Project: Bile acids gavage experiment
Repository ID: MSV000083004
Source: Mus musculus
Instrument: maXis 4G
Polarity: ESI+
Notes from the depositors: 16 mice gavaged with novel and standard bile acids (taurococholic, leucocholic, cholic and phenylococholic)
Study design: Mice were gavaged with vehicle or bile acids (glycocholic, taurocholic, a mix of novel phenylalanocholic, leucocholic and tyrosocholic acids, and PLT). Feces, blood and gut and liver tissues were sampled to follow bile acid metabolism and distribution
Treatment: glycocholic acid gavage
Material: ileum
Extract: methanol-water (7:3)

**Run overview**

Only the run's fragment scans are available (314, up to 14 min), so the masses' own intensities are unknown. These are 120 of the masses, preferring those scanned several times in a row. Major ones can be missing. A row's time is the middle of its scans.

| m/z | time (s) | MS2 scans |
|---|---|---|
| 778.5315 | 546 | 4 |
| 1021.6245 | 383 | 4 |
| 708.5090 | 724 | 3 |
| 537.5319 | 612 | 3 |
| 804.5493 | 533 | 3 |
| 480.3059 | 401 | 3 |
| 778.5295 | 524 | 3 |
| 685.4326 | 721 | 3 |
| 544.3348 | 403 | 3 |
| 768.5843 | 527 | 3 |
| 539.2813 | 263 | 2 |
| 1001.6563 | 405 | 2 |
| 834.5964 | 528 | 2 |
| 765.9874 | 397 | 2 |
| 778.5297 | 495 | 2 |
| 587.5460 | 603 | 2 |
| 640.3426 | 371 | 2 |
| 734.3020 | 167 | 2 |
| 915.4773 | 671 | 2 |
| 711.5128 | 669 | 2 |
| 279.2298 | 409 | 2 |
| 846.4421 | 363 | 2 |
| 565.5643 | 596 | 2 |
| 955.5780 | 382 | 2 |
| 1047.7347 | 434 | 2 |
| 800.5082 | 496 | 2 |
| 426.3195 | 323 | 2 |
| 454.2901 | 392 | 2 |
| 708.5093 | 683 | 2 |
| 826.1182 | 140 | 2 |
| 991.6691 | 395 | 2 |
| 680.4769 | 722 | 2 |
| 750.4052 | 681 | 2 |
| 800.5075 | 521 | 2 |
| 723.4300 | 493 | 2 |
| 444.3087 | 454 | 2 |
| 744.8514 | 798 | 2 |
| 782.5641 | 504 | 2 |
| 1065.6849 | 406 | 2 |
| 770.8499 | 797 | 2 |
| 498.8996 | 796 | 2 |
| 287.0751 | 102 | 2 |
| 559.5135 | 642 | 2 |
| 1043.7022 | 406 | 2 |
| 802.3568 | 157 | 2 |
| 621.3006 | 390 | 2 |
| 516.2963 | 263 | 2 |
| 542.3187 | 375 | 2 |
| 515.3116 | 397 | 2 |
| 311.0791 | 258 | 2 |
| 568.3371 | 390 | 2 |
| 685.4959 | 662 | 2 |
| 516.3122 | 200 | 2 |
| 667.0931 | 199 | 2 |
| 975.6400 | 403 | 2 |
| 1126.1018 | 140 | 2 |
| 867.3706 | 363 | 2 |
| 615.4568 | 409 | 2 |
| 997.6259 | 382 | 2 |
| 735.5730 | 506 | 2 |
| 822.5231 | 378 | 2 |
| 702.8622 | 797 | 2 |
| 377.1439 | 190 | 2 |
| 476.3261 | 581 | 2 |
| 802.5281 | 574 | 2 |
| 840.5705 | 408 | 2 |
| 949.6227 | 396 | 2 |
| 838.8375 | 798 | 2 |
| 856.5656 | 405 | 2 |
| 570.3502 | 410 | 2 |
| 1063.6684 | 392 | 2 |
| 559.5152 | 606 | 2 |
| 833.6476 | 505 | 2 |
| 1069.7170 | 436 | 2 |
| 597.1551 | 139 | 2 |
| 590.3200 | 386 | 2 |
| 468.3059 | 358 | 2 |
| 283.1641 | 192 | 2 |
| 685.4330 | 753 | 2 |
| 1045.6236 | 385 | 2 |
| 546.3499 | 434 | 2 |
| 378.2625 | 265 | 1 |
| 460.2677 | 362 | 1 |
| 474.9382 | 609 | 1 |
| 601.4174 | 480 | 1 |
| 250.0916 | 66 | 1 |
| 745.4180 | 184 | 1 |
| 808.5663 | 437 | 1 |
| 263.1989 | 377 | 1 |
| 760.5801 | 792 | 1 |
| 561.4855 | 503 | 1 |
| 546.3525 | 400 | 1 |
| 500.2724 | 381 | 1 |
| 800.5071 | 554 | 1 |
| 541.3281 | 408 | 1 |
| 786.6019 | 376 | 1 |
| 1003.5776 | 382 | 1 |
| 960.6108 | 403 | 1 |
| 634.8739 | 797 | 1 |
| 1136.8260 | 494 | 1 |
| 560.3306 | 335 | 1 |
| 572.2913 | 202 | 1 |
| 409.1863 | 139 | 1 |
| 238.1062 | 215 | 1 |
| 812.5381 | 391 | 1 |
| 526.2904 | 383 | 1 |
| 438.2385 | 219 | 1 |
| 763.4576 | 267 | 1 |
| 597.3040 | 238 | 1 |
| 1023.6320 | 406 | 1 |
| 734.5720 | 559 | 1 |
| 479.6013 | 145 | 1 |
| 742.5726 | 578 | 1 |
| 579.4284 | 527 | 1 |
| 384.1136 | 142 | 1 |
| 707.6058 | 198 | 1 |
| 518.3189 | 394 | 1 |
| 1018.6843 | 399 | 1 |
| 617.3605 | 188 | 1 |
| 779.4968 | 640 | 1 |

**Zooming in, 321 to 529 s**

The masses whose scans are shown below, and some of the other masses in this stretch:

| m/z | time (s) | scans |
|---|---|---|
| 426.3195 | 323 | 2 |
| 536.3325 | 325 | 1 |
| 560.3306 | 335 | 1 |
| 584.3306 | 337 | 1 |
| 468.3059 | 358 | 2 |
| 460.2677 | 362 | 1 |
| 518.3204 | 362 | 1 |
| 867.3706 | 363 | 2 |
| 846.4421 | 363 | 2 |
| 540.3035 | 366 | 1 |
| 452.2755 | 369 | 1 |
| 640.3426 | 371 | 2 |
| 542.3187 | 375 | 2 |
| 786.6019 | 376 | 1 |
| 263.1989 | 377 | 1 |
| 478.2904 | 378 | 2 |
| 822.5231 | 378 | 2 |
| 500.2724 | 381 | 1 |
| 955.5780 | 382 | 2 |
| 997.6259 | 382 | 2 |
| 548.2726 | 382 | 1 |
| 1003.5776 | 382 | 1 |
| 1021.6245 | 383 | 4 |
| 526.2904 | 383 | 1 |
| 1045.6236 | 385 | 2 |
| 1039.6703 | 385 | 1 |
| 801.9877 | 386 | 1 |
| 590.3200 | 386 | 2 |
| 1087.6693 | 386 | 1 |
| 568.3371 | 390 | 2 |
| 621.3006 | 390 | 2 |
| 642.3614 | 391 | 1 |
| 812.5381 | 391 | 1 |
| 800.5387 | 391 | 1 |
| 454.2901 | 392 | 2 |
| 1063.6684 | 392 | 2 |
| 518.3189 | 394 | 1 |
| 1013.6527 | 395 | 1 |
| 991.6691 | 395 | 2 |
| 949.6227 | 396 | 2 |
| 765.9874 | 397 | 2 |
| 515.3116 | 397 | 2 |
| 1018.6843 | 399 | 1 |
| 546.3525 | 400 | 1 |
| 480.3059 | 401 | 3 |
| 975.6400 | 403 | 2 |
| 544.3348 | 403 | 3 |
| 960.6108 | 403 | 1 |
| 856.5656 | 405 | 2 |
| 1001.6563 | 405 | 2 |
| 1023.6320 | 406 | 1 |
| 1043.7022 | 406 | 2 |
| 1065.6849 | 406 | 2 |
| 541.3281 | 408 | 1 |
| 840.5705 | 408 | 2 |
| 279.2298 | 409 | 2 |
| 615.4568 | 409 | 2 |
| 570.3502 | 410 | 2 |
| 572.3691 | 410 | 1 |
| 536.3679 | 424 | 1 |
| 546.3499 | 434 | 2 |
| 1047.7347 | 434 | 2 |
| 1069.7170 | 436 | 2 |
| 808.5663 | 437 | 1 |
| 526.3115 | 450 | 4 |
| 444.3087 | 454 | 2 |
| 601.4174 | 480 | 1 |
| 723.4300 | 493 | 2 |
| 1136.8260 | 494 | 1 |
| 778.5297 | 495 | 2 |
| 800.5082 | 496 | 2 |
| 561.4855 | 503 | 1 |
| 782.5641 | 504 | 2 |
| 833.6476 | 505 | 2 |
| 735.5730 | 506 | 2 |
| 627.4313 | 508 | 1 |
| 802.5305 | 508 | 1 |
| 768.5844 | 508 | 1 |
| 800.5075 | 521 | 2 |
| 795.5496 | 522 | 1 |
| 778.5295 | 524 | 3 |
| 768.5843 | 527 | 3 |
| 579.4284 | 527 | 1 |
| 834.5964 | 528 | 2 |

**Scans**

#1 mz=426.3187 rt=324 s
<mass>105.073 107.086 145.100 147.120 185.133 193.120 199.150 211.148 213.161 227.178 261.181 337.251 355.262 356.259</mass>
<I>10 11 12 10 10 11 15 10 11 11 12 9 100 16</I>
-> Likely cholic acid, CC(CCC(=O)O)C1CCC2C3C(O)CC4CC(O)CCC4(C)C3CC(O)C12C or a close isomer (C24H40O5, [M+NH4]+). Likely class: Steroids and steroid derivatives.
Assigned peaks: 356.259 C23H34NO2+ | 355.262 C24H35O2+ | 337.251 C24H33O+ | 227.178 C17H23+ | 211.148 C16H19+ | 185.133 C14H17+ | 107.086 C8H11+
Possible structures for C24H40O5 [M+NH4]+ (probability): cholic acid, CC(CCC(=O)O)C1CCC2C3C(O)CC4CC(O)CCC4(C)C3CC(O)C12C: 38% | avicholic acid, CC(CCC(=O)O)C1C(O)CC2C3C(O)CC4CC(O)CCC4(C)C3CCC21C: 13% | Muricholic acid, CC(CCC(=O)O)C1CCC2C3C(O)C(O)C4CC(O)CCC4(C)C3CCC12C: 9% | Cygnocholic acid, CC(CCC(=O)O)C1CC(O)C2C3C(O)CC4CC(O)CCC4(C)C3CCC12C: 6% | CC(CCC(=O)O)C1CC(O)C2C3CCC4CC(O)CCC4(C)C3C(O)CC12C: 4% | not listed: 30%

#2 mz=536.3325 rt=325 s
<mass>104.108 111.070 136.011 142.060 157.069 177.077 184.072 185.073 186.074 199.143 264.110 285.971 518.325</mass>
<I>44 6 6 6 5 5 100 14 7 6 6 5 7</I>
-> Composition C26H51NO8P+; not identified further. This scan alone may not settle the call.

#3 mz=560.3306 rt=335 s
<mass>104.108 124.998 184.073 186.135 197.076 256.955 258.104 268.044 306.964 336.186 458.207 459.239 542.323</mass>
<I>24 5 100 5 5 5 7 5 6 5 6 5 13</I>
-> Likely formula C28H50NO8P ([M+H]+, ion C28H51NO8P+). Likely class: Glycerophospholipids.
Assigned peaks: 542.323 C28H49NO7P+ (H2O lost) | 104.108 C5H14NO+

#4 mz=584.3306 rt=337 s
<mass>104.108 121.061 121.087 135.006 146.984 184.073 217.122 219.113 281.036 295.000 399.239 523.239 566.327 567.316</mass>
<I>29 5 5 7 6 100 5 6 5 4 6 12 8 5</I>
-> Probably PC 22:5, C30H50NO8P, as [M+H]+.
Assigned peaks: 566.327 C30H49NO7P+ (H2O lost) | 295.000 C12H8O7P+ | 281.036 C16H10O3P+ | 217.122 C14H17O2+ | 146.984 C4H4O4P+ | 121.087 C5H13O3+ | 104.108 C5H14NO+

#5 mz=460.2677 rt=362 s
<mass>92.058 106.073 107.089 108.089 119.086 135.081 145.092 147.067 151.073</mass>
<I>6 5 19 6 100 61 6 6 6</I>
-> Tentative composition C26H38NO6+. This scan alone may not settle the call.
Assigned peaks: 135.081 C9H11O+ | 119.086 C9H11+

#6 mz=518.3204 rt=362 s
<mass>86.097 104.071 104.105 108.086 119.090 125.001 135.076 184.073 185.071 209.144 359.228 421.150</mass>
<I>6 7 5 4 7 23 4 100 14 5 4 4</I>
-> A weak lead: LPC 18:3, C26H48NO7P, [M+H]+. This scan alone may not settle the call.
Assigned peaks: 104.071 C4H10NO2+ | 86.097 C5H12N+

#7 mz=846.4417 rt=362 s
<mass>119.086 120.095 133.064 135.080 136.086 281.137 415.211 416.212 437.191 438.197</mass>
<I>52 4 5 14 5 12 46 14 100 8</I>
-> Tentative composition C48H64NO12+. Another ion of the same compound would help confirm this.
Assigned peaks: 437.191 C33H25O+ | 415.211 C24H31O6+ | 281.137 C15H21O5+ | 135.080 C9H11O+ | 119.086 C9H11+

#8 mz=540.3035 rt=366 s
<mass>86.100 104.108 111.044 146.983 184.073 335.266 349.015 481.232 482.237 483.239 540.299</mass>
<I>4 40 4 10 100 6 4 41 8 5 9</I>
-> Appears at about the same time as scan 6, and the two masses fit one molecule, C26H48NO7P, as [M+H]+ there and [M+Na]+ here. So this ion is probably C26H48NNaO7P+.
Assigned peaks: 481.232 C23H39NaO7P+ (C3H9N lost) | 111.044 C6H7O2+ | 104.108 C5H14NO+

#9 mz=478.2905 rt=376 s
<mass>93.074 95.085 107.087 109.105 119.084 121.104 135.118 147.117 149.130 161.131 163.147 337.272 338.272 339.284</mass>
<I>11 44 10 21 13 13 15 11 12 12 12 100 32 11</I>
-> Lipid: LPE 18:2 (C23H44NO7P, [M+H]+).
Assigned peaks: 337.272 C21H37O3+ | 147.117 C11H15+ | 135.118 C10H15+ | 95.085 C7H11+

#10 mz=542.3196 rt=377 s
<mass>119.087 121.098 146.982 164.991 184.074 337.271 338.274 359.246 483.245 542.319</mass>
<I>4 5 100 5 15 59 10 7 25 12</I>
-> Likely formula C26H50NO7P ([M+Na]+, ion C26H50NNaO7P+).
Assigned peaks: 542.319 C26H50NNaO7P+ precursor | 483.245 C23H41NaO7P+ (C3H9N lost) | 337.271 C19H38NaO3+ | 146.982 C2H5NaO4P+

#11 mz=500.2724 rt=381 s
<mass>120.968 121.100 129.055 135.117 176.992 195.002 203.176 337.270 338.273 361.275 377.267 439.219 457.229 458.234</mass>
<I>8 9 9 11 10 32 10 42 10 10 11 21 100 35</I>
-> Comes out with scan 9, and the two masses fit one molecule, C23H44NO7P, as [M+H]+ there and [M+Na]+ here. The ion is then C23H44NNaO7P+.

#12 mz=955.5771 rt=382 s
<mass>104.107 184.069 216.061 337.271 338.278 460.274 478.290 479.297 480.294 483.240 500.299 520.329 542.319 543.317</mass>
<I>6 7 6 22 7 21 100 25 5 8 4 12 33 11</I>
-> Tentative composition C46H89N2O14P2+.
Assigned peaks: 337.271 C16H37N2O5+ | 104.107 C5H14NO+

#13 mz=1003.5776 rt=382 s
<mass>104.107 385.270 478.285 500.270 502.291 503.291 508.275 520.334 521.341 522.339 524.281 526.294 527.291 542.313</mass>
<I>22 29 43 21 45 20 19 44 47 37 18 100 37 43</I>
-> Fragments with one fitting formula: 104.107 C5H14NO+. Often a marker: 104.107 (choline); isomers are possible.

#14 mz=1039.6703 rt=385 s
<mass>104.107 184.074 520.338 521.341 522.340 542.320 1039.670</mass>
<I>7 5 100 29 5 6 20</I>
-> Tentative composition C52H101N2O14P2+. Some main peaks are unassigned, so the spectrum may be mixed.

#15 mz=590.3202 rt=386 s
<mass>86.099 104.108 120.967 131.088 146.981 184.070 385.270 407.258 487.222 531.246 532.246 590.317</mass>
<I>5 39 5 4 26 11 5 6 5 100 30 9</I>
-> A weak lead: LPC 22:6, C30H50NO7P, [M+Na]+.
Assigned peaks: 590.317 C30H50NNaO7P+ precursor | 532.246 C26H40NNaO7P+ (C4H10 lost) | 531.246 C27H41NaO7P+ (C3H9N lost) | 487.222 C25H37NaO6P+ | 407.258 C27H35O3+ | 146.981 C2H5NaO4P+ | 104.108 C5H14NO+

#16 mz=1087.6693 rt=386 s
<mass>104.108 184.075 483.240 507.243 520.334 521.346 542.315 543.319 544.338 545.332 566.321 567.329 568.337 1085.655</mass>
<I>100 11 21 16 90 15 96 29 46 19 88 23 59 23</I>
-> Tentative composition C56H101N2O14P2+. This scan alone may not settle the call. Some main peaks are unassigned, so the spectrum may be mixed.

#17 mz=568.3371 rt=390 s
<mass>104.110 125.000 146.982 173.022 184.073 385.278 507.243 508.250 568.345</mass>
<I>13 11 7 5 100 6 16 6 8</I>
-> Elutes with scan 15, and the two masses fit one molecule, C30H50NO7P, as [M+Na]+ there and [M+H]+ here. A weak lead: LPC 22:6, C30H50NO7P, [M+H]+.
Assigned peaks: 568.345 C30H51NO7P+ precursor | 173.022 C3H10O6P+ | 125.000 C2H6O4P+

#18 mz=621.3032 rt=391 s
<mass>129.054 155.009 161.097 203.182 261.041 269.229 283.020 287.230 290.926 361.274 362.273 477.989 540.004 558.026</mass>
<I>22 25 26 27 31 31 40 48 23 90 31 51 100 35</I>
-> Composition C29H50O12P+; not identified further. This scan alone may not settle the call. Some main peaks are unassigned, so the spectrum may be mixed.

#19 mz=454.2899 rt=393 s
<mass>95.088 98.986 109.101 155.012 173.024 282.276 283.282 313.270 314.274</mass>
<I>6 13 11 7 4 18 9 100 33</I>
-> Composition C21H45NO7P+; not identified further. This scan alone may not settle the call.

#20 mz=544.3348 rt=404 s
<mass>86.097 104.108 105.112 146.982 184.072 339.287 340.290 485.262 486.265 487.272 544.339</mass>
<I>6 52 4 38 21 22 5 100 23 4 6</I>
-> Composition C26H52NNaO7P+; not identified further.
Assigned peaks: 544.339 C26H52NNaO7P+ precursor | 485.262 C23H43NaO7P+ (C3H9N lost) | 339.287 C19H40NaO3+ | 146.982 C2H5NaO4P+ | 104.108 C5H14NO+ | 86.097 C5H12N+

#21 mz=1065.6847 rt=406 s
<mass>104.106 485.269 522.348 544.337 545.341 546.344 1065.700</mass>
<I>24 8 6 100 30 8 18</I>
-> Composition C52H104N2NaO14P2+; not identified further. Some main peaks are unassigned, so the spectrum may be mixed.

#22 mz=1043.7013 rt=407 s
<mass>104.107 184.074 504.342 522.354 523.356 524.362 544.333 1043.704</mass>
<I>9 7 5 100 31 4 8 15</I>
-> Composition C52H105N2O14P2+; not identified further. Some main peaks are unassigned, so the spectrum may be mixed.

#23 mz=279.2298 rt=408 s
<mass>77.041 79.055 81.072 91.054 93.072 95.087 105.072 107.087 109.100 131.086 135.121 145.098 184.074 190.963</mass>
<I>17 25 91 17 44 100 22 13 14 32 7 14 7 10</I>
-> Composition C18H31O2+; not identified further. This scan alone may not settle the call. Some main peaks are unassigned, so the spectrum may be mixed.

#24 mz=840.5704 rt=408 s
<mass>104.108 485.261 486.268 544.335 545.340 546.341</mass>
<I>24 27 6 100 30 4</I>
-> A weak lead: PC 36:2;O2, C44H84NO10P, [M+Na]+. Another ion of the same compound would help confirm this.
Assigned peaks: 544.335 C26H52NNaO7P+

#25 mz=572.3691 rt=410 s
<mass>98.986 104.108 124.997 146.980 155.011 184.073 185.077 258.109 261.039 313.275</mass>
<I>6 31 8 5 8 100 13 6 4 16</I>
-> A weak lead: LPC 22:4, C30H54NO7P, [M+H]+.
Assigned peaks: 313.275 C19H37O3+ | 258.109 C8H21NO6P+ | 104.108 C5H14NO+

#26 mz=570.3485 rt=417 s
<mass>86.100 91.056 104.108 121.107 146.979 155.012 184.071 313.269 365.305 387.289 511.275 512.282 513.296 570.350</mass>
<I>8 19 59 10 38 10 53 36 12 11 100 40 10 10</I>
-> Composition C28H54NNaO7P+; not identified further.

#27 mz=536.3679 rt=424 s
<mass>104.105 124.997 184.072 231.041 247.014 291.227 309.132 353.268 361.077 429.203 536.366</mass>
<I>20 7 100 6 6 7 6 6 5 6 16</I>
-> A weak lead: LPC 19:1, C27H54NO7P, [M+H]+.
Assigned peaks: 536.366 C27H55NO7P+ precursor | 353.268 C21H37O4+ | 231.041 C9H12O5P+

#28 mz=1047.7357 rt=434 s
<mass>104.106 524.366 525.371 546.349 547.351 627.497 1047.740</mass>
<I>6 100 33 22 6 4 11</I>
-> Composition C52H109N2O14P2+; not identified further. Some main peaks are unassigned, so the spectrum may be mixed.

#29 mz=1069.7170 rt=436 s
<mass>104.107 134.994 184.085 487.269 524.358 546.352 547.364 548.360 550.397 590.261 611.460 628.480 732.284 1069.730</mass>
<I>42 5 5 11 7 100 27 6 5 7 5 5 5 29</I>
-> Composition C52H108N2NaO14P2+; not identified further. Some main peaks are unassigned, so the spectrum may be mixed.

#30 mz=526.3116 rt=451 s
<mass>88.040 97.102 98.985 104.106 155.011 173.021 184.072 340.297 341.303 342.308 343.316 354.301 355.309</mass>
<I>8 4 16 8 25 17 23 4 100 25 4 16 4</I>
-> A weak lead: LPS 18:0, C24H48NO9P, [M+H]+.
Assigned peaks: 354.301 C21H40NO3+ | 341.303 C21H41O3+ | 173.021 C3H10O6P+ | 155.011 C3H8O5P+ | 98.985 H4O4P+ | 97.102 C7H13+ | 88.040 C3H6NO2+

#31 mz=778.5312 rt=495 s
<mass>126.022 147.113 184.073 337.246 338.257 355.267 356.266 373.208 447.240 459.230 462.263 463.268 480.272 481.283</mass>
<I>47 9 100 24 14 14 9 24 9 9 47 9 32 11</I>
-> A weak lead: PC 36:6, C44H76NO8P, [M+H]+.
Assigned peaks: 480.272 C22H43NO8P+ | 462.263 C22H41NO7P+

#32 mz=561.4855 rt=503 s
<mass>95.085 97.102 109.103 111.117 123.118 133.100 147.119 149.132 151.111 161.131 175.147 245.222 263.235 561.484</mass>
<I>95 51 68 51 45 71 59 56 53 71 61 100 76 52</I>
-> Composition C36H65O4+; not identified further. This scan alone may not settle the call.

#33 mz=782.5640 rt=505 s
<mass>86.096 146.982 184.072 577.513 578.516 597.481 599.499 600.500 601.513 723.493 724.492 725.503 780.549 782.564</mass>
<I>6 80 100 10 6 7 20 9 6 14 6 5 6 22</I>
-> Tentative composition C42H82NNaO8P+.
Assigned peaks: 782.564 C42H82NNaO8P+ precursor | 724.492 C38H72NNaO8P+ (C4H10 lost) | 723.493 C39H73NaO8P+ (C3H9N lost) | 599.499 C37H68NaO4+ | 578.516 C36H68NO4+ | 146.982 C2H5NaO4P+ | 86.096 C5H12N+

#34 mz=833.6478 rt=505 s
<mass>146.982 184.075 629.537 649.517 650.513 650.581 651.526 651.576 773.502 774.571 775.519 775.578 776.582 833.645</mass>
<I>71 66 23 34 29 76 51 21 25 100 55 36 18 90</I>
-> Tentative composition C47H91N2NaO6P+.

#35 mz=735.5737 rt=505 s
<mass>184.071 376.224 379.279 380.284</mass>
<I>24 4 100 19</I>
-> Composition C42H80NaO8+; not identified further.

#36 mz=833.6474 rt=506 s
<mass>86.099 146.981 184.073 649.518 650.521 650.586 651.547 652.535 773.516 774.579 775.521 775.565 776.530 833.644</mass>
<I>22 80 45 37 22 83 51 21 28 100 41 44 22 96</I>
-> Neutral losses: C3H9N to 774.579.

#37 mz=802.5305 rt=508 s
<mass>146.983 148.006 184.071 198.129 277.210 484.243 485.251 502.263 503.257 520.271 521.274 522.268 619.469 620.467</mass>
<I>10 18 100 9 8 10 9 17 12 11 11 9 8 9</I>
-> Composition C46H77NO8P+; not identified further. This scan alone may not settle the call.

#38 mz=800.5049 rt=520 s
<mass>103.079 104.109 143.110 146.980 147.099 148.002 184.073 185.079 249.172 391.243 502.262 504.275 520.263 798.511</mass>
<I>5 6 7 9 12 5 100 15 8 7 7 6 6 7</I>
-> Tentative composition C42H75NO11P+.
Assigned peaks: 504.275 C24H43NO8P+ | 391.243 C30H31+

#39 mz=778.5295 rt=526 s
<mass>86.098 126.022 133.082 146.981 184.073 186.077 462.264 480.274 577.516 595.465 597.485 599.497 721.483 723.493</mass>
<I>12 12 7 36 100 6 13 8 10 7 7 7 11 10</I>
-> Tentative composition C42H78NNaO8P+.
Assigned peaks: 480.274 C22H43NO8P+ | 462.264 C22H41NO7P+ | 146.981 C2H5NaO4P+

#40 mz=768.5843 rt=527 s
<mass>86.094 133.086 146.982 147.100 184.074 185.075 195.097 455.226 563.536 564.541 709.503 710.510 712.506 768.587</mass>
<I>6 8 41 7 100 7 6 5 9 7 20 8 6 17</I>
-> Likely formula C44H82NO7P ([M+H]+, ion C44H83NO7P+).
Assigned peaks: 768.587 C44H83NO7P+ precursor | 710.510 C40H73NO7P+ (C4H10 lost)

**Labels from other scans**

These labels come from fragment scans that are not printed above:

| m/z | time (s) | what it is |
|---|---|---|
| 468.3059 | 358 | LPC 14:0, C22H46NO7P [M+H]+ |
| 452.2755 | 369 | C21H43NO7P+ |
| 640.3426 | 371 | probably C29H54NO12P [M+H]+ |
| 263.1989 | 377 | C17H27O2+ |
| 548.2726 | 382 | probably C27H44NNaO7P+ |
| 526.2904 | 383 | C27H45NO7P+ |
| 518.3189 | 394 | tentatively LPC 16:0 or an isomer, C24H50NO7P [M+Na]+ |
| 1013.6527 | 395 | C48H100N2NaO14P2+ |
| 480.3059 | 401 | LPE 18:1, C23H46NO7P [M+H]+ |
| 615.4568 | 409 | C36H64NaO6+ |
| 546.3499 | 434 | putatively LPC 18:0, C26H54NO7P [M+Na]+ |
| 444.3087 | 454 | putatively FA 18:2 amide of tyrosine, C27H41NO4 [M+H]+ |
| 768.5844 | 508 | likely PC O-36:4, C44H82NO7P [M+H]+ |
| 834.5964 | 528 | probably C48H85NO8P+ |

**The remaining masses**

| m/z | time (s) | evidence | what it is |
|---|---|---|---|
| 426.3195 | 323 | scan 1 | likely cholic acid or an isomer, C24H40O5 [M+NH4]+ |
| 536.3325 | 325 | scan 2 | probably C26H51NO8P+ |
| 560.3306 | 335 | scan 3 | probably C28H50NO8P [M+H]+ |
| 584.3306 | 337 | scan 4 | likely PC 22:5, C30H50NO8P [M+H]+ |
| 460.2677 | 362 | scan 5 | tentatively C26H38NO6+ |
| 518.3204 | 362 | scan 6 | tentatively LPC 18:3, C26H48NO7P [M+H]+ |
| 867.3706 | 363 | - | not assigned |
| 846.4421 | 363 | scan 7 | tentatively C48H64NO12+ |
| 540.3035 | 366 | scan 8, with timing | probably [M+Na]+ of the molecule that gives 518.3204 (tentatively LPC 18:3) |
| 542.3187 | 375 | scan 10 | probably C26H50NO7P [M+Na]+ |
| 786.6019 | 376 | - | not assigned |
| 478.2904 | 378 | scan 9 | LPE 18:2, C23H44NO7P [M+H]+ |
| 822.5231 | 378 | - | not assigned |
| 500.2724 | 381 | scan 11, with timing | probably [M+Na]+ of the molecule that gives 478.2904 (LPE 18:2) |
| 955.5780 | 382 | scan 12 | tentatively C46H89N2O14P2+ |
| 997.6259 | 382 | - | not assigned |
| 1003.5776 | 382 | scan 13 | not assigned |
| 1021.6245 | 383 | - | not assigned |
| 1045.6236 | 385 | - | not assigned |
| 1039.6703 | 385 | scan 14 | tentatively C52H101N2O14P2+ (the spectrum may be mixed) |
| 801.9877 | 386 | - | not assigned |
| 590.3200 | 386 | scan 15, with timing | probably [M+Na]+ of the molecule that gives 568.3371 (tentatively LPC 22:6) |
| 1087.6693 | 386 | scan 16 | tentatively C56H101N2O14P2+ (the spectrum may be mixed) |
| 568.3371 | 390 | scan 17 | tentatively LPC 22:6, C30H50NO7P [M+H]+ |
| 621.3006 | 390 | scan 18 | probably C29H50O12P+ (the spectrum may be mixed) |
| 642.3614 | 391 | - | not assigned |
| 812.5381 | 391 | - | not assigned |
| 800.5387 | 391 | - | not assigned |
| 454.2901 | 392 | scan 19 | probably C21H45NO7P+ |
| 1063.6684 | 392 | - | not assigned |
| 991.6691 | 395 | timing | probably [2M+H]+ of the molecule that gives 518.3189 (tentatively LPC 16:0 or an isomer) |
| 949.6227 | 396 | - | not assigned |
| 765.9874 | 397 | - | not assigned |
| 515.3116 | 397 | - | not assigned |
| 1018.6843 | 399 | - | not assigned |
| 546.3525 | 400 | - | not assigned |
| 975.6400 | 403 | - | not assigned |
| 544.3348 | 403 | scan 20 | C26H52NNaO7P+ |
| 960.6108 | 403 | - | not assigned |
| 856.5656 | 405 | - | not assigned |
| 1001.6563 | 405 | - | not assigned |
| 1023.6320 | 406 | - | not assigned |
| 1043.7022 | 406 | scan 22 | probably C52H105N2O14P2+ (the spectrum may be mixed) |
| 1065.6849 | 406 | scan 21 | probably C52H104N2NaO14P2+ (the spectrum may be mixed) |
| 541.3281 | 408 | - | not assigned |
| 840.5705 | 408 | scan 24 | tentatively PC 36:2;O2, C44H84NO10P [M+Na]+ |
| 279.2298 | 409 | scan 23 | probably C18H31O2+ (the spectrum may be mixed) |
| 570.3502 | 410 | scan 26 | probably C28H54NNaO7P+ |
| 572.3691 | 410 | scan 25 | tentatively LPC 22:4, C30H54NO7P [M+H]+ |
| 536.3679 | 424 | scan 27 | tentatively LPC 19:1, C27H54NO7P [M+H]+ |
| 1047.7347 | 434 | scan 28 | probably C52H109N2O14P2+ (the spectrum may be mixed) |
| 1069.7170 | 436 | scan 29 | probably C52H108N2NaO14P2+ (the spectrum may be mixed) |
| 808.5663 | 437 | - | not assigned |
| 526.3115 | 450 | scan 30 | tentatively LPS 18:0, C24H48NO9P [M+H]+ |
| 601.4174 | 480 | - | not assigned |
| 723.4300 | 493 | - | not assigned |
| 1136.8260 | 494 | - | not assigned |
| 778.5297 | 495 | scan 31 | tentatively PC 36:6, C44H76NO8P [M+H]+ |
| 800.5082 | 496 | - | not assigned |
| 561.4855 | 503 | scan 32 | probably C36H65O4+ |
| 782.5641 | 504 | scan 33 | tentatively C42H82NNaO8P+ |
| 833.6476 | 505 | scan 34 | tentatively C47H91N2NaO6P+ |
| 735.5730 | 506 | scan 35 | probably C42H80NaO8+ |
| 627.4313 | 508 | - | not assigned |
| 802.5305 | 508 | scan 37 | probably C46H77NO8P+ |
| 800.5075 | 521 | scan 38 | tentatively C42H75NO11P+ |
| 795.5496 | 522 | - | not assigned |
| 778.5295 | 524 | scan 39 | tentatively C42H78NNaO8P+ |
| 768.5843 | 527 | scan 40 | probably C44H82NO7P [M+H]+ |
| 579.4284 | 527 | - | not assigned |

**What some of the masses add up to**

- At 362 s, 2 masses probably come from one molecule, tentatively LPC 18:3 (C26H48NO7P): 518.3204 [M+H]+ and 540.3035 [M+Na]+.
- At 378 s, 2 masses probably come from one molecule, LPE 18:2 (C23H44NO7P): 478.2904 [M+H]+ and 500.2724 [M+Na]+.
- At 390 s, 2 masses probably come from one molecule, tentatively LPC 22:6 (C30H50NO7P): 568.3371 [M+H]+ and 590.3200 [M+Na]+.
- At 394 s, 2 masses probably come from one molecule, tentatively LPC 16:0 or an isomer (C24H50NO7P): 518.3189 [M+Na]+ and 991.6691 [2M+H]+.